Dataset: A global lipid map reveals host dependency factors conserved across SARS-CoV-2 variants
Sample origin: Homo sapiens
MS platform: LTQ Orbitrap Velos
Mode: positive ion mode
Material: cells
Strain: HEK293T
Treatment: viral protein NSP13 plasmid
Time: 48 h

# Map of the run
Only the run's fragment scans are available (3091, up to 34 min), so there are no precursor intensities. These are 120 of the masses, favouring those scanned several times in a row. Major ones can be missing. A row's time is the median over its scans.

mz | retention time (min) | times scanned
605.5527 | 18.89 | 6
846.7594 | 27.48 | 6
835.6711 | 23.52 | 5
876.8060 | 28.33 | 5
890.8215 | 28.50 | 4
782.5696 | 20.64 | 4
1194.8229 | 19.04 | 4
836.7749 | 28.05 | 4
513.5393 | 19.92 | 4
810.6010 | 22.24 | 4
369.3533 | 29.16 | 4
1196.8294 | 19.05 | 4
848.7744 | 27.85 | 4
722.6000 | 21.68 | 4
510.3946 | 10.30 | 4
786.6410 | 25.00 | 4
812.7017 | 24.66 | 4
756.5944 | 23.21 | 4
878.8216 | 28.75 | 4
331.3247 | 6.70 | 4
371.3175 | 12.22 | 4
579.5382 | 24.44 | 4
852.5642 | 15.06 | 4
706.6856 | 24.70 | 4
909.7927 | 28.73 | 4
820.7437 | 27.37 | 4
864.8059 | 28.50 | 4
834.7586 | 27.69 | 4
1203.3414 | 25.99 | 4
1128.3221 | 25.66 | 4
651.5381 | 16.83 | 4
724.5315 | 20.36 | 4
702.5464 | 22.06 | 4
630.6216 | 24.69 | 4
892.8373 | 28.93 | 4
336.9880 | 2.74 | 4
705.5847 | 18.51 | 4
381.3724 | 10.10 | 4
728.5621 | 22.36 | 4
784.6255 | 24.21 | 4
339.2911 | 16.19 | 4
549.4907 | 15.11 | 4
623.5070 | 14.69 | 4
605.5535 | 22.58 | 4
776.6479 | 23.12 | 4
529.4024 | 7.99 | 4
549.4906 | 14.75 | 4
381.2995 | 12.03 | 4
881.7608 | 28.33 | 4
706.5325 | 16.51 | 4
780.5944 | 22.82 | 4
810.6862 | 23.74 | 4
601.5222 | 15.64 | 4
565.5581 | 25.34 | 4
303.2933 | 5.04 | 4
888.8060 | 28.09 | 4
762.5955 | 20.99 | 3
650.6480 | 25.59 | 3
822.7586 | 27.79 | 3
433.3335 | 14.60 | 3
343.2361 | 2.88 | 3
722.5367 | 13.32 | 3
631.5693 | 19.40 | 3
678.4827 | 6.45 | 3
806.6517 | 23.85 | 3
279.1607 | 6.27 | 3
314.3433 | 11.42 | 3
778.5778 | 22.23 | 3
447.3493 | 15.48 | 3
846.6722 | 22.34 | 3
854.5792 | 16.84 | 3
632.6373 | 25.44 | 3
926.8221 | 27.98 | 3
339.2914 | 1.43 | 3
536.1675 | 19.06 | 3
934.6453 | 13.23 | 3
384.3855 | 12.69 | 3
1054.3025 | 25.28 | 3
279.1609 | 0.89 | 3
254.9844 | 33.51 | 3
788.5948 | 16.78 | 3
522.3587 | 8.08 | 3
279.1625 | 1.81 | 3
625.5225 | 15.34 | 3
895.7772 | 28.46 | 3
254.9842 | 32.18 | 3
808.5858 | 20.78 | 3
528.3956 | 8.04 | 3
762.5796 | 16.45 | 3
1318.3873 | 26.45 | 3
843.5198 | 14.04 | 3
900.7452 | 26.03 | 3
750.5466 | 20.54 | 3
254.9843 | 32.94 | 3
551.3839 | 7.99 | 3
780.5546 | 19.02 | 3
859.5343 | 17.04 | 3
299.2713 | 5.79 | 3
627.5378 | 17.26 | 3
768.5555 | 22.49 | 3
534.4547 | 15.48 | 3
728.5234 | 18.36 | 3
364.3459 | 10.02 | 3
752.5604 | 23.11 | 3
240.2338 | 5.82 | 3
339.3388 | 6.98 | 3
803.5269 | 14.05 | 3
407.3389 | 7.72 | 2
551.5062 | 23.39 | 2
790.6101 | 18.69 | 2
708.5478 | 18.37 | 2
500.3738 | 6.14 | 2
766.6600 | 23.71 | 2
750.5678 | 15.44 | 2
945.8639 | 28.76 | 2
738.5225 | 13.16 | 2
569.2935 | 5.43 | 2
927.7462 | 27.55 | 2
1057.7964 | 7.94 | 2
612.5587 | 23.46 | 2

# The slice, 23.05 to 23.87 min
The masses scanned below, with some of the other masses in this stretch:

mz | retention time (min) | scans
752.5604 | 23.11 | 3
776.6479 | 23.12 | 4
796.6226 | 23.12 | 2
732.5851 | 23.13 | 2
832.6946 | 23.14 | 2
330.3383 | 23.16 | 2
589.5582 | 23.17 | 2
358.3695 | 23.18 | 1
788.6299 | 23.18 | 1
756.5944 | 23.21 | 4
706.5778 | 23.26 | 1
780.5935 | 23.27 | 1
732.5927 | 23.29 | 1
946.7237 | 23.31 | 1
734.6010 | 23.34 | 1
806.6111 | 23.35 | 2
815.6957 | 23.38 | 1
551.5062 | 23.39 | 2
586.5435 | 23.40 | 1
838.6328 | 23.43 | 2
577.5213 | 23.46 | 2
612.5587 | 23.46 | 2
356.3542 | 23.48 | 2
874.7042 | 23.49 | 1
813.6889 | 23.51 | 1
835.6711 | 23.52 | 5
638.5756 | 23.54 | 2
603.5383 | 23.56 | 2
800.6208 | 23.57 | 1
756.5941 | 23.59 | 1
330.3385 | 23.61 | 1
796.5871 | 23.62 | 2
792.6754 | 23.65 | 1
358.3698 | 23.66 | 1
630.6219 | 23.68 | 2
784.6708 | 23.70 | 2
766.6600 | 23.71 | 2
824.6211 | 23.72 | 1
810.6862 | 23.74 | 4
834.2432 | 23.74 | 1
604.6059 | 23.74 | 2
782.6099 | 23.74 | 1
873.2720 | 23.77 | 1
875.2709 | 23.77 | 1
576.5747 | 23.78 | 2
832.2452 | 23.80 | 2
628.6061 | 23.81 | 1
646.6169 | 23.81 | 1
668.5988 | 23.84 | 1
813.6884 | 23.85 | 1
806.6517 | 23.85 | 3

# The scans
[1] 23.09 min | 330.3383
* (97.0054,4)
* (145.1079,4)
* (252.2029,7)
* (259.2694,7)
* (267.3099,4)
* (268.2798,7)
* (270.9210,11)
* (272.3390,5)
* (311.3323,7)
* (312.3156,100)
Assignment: Tentative composition C20H44NO2+. Some main peaks are unassigned, so the spectrum may be mixed.

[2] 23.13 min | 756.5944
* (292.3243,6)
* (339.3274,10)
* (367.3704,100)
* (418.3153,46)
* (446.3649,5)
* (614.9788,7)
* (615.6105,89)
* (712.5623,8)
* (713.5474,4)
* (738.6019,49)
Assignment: Tentative composition C43H83NO7P+. This scan alone may not settle the call. Some main peaks are unassigned, so the spectrum may be mixed.

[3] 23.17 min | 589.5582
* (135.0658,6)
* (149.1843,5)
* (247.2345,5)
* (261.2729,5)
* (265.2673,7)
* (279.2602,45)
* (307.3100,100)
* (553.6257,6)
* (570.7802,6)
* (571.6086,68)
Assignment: Tentative composition C39H73O3+. This scan alone may not settle the call. Some main peaks are unassigned, so the spectrum may be mixed.

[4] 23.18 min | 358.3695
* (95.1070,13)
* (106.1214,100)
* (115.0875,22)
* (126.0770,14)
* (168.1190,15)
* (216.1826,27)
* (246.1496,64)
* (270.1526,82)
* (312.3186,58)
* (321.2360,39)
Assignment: Tentative composition C22H48NO2+. Some main peaks are unassigned, so the spectrum may be mixed.

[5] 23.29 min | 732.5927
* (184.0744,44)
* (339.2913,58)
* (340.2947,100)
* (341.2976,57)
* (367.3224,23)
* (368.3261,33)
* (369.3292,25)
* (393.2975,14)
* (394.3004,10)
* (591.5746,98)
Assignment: Tentative composition C41H83NO7P+. Class: Glycerophospholipids.
Peak formulas, by exact mass: 184.0744 C5H15NO4P+; 339.2913 C21H39O3+; 367.3224 C23H43O3+; 591.5746 C39H75O3+

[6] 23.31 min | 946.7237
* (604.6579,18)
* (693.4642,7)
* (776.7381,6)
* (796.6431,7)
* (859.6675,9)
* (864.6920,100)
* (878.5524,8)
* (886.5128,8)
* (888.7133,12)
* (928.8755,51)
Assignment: Tentative composition C52H100NO13+. This scan alone may not settle the call.

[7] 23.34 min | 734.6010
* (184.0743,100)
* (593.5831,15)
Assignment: Tentative composition C41H83NO7P+. What was isolated is the M+2 isotope of that ion.

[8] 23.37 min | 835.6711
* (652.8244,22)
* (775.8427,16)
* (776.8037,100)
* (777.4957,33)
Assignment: The ion is C47H93N2NaO6P+. This scan alone may not settle the call. Some main peaks are unassigned, so the spectrum may be mixed.

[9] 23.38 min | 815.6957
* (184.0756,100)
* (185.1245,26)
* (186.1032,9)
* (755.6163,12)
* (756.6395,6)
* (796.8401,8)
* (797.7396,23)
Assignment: Tentative composition C47H94N2O6P+. What was isolated is the M+2 isotope of that ion.

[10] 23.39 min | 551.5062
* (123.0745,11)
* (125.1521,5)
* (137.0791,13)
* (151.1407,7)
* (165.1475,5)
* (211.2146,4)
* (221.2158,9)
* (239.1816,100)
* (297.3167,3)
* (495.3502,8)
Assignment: Tentative composition C35H67O4+.
Peak formulas, by exact mass: 239.1816 C18H23+

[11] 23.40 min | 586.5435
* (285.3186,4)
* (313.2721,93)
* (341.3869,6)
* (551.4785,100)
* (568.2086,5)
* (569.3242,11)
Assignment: Tentative composition C35H72NO5+. Some main peaks are unassigned, so the spectrum may be mixed.

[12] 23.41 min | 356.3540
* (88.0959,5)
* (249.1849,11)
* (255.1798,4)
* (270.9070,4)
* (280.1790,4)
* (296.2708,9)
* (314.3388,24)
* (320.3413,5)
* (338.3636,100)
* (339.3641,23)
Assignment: Tentative composition C22H46NO2+. Some main peaks are unassigned, so the spectrum may be mixed.

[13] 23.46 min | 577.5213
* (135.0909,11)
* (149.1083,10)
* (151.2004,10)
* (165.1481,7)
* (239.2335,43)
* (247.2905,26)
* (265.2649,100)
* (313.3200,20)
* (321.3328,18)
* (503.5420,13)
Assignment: The ion is C37H69O4+. This scan alone may not settle the call. Some main peaks are unassigned, so the spectrum may be mixed.

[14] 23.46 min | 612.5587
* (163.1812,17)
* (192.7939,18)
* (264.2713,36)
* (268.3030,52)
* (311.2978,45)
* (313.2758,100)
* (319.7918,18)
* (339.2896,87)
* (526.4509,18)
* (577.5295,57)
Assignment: The ion is C37H74NO5+. This scan alone may not settle the call.

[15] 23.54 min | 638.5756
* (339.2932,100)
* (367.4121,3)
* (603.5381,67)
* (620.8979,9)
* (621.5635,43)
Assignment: The ion is C39H76NO5+. Class: Glycerolipids.
Peak formulas, by exact mass: 339.2932 C24H37N+•; 603.5381 C39H71O4+

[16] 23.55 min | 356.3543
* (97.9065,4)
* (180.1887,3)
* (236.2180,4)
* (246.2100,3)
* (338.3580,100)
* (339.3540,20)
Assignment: Tentative composition C22H46NO2+. Some main peaks are unassigned, so the spectrum may be mixed.

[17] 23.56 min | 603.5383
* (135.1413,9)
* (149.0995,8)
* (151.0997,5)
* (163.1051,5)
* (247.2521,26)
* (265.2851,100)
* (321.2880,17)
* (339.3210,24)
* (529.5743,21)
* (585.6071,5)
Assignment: Tentative composition C39H71O4+. This scan alone may not settle the call. Some main peaks are unassigned, so the spectrum may be mixed.

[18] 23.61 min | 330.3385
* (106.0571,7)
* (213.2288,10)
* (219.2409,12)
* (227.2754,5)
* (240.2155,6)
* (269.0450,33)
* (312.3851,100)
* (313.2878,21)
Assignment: Tentative composition C20H44NO2+. Some main peaks are unassigned, so the spectrum may be mixed.

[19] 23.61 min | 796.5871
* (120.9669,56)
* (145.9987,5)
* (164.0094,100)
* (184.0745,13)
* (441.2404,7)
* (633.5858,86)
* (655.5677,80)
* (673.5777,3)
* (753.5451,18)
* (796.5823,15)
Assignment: Tentative composition C43H84NNaO8P+. Class: Glycerophospholipids.
Peak formulas, by exact mass: 145.9987 C2H6NNaO3P+; 164.0094 C2H8NNaO4P+; 441.2404 C21H39NaO6P+; 633.5858 C41H77O4+; 655.5677 C41H76NaO4+; 753.5451 C41H79NaO8P+; 796.5823 C43H84NNaO8P+ (precursor)

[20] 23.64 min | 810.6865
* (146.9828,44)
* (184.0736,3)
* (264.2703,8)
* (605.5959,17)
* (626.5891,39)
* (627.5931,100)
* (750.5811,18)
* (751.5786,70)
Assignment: Tentative composition C48H92NO8+.

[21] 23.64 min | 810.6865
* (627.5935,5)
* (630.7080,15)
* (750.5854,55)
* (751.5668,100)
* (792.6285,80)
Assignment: Tentative composition C48H92NO8+. This scan alone may not settle the call. Some main peaks are unassigned, so the spectrum may be mixed.

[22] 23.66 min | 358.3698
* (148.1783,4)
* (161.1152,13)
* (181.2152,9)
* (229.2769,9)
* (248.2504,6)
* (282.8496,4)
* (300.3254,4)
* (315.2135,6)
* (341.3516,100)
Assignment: Tentative composition C22H48NO2+.

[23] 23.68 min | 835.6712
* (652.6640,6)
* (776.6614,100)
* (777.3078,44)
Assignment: Likely the lipid SM 42:2;O2 (C47H93N2O6P, [M+Na]+). This scan alone may not settle the call.
Peak formulas, by exact mass: 652.6640 C42H86NO3+; 776.6614 C47H89N2O4P+•

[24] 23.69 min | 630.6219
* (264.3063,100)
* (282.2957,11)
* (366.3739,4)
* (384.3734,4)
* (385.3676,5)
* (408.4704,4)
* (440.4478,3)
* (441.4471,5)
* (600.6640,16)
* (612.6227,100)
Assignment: The ion is C42H80NO2+. This scan alone may not settle the call. Some main peaks are unassigned, so the spectrum may be mixed.

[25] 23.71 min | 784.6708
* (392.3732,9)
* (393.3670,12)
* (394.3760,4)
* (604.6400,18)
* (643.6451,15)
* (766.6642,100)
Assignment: Tentative composition C46H90NO8+. This scan alone may not settle the call.

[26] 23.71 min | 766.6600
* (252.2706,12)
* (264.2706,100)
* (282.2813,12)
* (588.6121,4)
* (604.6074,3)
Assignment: The ion is C46H88NO7+. Class: Sphingolipids.
Peak formulas, by exact mass: 252.2706 C17H34N+; 264.2706 C18H34N+; 282.2813 C18H36NO+; 588.6121 C40H78NO+

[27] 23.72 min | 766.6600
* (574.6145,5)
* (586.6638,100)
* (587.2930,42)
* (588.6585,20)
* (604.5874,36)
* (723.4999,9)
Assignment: The ion is C46H88NO7+. This scan alone may not settle the call.

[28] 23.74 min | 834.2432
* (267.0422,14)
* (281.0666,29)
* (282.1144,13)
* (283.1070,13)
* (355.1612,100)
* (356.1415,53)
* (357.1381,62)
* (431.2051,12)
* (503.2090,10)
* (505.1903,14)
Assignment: Likely siloxane background ion. This scan alone may not settle the call.

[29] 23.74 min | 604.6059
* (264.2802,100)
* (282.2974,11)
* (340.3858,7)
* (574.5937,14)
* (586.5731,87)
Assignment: Tentative composition C40H78NO2+.

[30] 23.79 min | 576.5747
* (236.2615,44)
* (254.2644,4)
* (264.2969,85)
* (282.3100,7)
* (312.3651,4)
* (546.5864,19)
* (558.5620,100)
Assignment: Tentative composition C38H74NO2+. Some main peaks are unassigned, so the spectrum may be mixed.

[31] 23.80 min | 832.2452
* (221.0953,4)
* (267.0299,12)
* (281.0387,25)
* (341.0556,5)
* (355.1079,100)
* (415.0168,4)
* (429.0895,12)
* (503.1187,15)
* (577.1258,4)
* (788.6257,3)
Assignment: Likely siloxane background ion. This scan alone may not settle the call.

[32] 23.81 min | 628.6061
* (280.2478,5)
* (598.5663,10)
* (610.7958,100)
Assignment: Tentative composition C42H78NO2+. This scan alone may not settle the call. Some main peaks are unassigned, so the spectrum may be mixed.

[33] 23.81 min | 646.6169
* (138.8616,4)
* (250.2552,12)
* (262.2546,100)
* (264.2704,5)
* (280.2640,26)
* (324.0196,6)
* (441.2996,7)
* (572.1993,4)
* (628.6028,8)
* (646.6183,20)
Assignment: C42H80NO3+; most likely C42H79NO3 as [M+H]+. No structure assigned. This scan alone may not settle the call.
Peak formulas, by exact mass: 250.2552 C17H32N+; 262.2546 C18H32N+; 264.2704 C18H34N+; 646.6183 C42H80NO3+ (precursor)

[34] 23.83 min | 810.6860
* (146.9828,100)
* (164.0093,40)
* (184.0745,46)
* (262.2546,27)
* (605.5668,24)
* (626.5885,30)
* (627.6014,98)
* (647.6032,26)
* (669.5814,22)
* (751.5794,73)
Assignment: No formula scored well. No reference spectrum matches.

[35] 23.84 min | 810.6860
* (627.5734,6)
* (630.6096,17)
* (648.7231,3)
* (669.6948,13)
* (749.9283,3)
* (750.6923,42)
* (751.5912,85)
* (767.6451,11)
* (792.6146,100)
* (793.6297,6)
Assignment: Tentative composition C48H92NO8+. This scan alone may not settle the call.

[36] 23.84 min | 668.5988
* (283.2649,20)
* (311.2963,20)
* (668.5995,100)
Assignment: Elutes with scan 33, and together they fit one molecule, C42H79NO3, as [M+H]+ there and [M+Na]+ here. Likely the lipid Cer 42:3;O2 (C42H79NO3, [M+Na]+). Another ion of the same compound would help confirm this.
Peak formulas, by exact mass: 283.2649 C18H35O2+; 311.2963 C20H39O2+; 668.5995 C42H79NNaO3+ (precursor)

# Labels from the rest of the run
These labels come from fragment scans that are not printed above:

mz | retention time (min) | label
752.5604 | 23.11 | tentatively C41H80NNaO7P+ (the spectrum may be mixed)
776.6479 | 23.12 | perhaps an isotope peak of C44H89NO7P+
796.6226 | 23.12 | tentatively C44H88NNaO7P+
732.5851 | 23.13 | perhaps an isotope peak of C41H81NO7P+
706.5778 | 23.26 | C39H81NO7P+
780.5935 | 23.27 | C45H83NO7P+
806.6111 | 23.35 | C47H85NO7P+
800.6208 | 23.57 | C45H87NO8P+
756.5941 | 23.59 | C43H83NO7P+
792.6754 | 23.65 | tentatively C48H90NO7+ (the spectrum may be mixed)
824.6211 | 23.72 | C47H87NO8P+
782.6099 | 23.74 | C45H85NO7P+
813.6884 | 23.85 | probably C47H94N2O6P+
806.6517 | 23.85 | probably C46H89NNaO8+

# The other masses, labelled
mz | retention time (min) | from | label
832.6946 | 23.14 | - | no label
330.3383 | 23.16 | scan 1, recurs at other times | tentatively C20H44NO2+ (the spectrum may be mixed) (perhaps background, or a peak's tail)
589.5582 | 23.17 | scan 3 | tentatively C39H73O3+ (the spectrum may be mixed)
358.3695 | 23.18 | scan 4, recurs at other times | tentatively C22H48NO2+ (the spectrum may be mixed) (perhaps background, or a peak's tail)
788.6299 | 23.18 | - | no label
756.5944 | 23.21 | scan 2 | tentatively C43H83NO7P+ (the spectrum may be mixed)
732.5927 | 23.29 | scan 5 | tentatively C41H83NO7P+
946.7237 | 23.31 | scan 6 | tentatively C52H100NO13+
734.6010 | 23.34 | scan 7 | perhaps an isotope peak of C41H83NO7P+
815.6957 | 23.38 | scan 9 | perhaps an isotope peak of C47H94N2O6P+
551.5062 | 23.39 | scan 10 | tentatively C35H67O4+
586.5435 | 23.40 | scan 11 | tentatively C35H72NO5+ (the spectrum may be mixed)
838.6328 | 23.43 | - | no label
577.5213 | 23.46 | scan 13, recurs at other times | probably C37H69O4+ (the spectrum may be mixed) (perhaps background, or a peak's tail)
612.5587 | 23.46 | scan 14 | probably C37H74NO5+
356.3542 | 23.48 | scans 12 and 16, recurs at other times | tentatively C22H46NO2+ (the spectrum may be mixed) (perhaps background, or a peak's tail)
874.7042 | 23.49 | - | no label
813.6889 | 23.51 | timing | probably [M+H]+ of the molecule that gives 835.6711 (likely SM 42:2;O2)
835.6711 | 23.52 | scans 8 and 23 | likely SM 42:2;O2, C47H93N2O6P [M+Na]+
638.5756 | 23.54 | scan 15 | C39H76NO5+
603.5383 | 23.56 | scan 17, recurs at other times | tentatively C39H71O4+ (the spectrum may be mixed) (perhaps background, or a peak's tail)
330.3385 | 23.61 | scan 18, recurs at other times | tentatively C20H44NO2+ (the spectrum may be mixed) (perhaps background, or a peak's tail)
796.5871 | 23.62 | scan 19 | tentatively C43H84NNaO8P+
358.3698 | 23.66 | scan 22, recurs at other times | tentatively C22H48NO2+ (perhaps background, or a peak's tail)
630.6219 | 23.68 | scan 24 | probably C42H80NO2+ (the spectrum may be mixed)
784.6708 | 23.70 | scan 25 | tentatively C46H90NO8+
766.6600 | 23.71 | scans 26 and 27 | C46H88NO7+
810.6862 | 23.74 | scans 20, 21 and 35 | tentatively C48H92NO8+
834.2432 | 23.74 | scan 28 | probably a siloxane background ion
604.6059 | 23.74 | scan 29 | tentatively C40H78NO2+
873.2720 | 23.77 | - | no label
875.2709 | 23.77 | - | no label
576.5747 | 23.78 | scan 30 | tentatively C38H74NO2+ (the spectrum may be mixed)
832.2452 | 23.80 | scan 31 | probably a siloxane background ion
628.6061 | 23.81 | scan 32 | tentatively C42H78NO2+ (the spectrum may be mixed)
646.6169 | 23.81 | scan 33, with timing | probably [M+H]+ of the molecule that gives 668.5988 (likely Cer 42:3;O2)
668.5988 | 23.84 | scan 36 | likely Cer 42:3;O2, C42H79NO3 [M+Na]+

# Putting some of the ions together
- At 23.52 min, 2 masses probably come from one molecule, likely SM 42:2;O2 (C47H93N2O6P): 835.6711 [M+Na]+ and 813.6889 [M+H]+.
- At 23.84 min, 2 masses probably come from one molecule, likely Cer 42:3;O2 (C42H79NO3): 668.5988 [M+Na]+ and 646.6169 [M+H]+.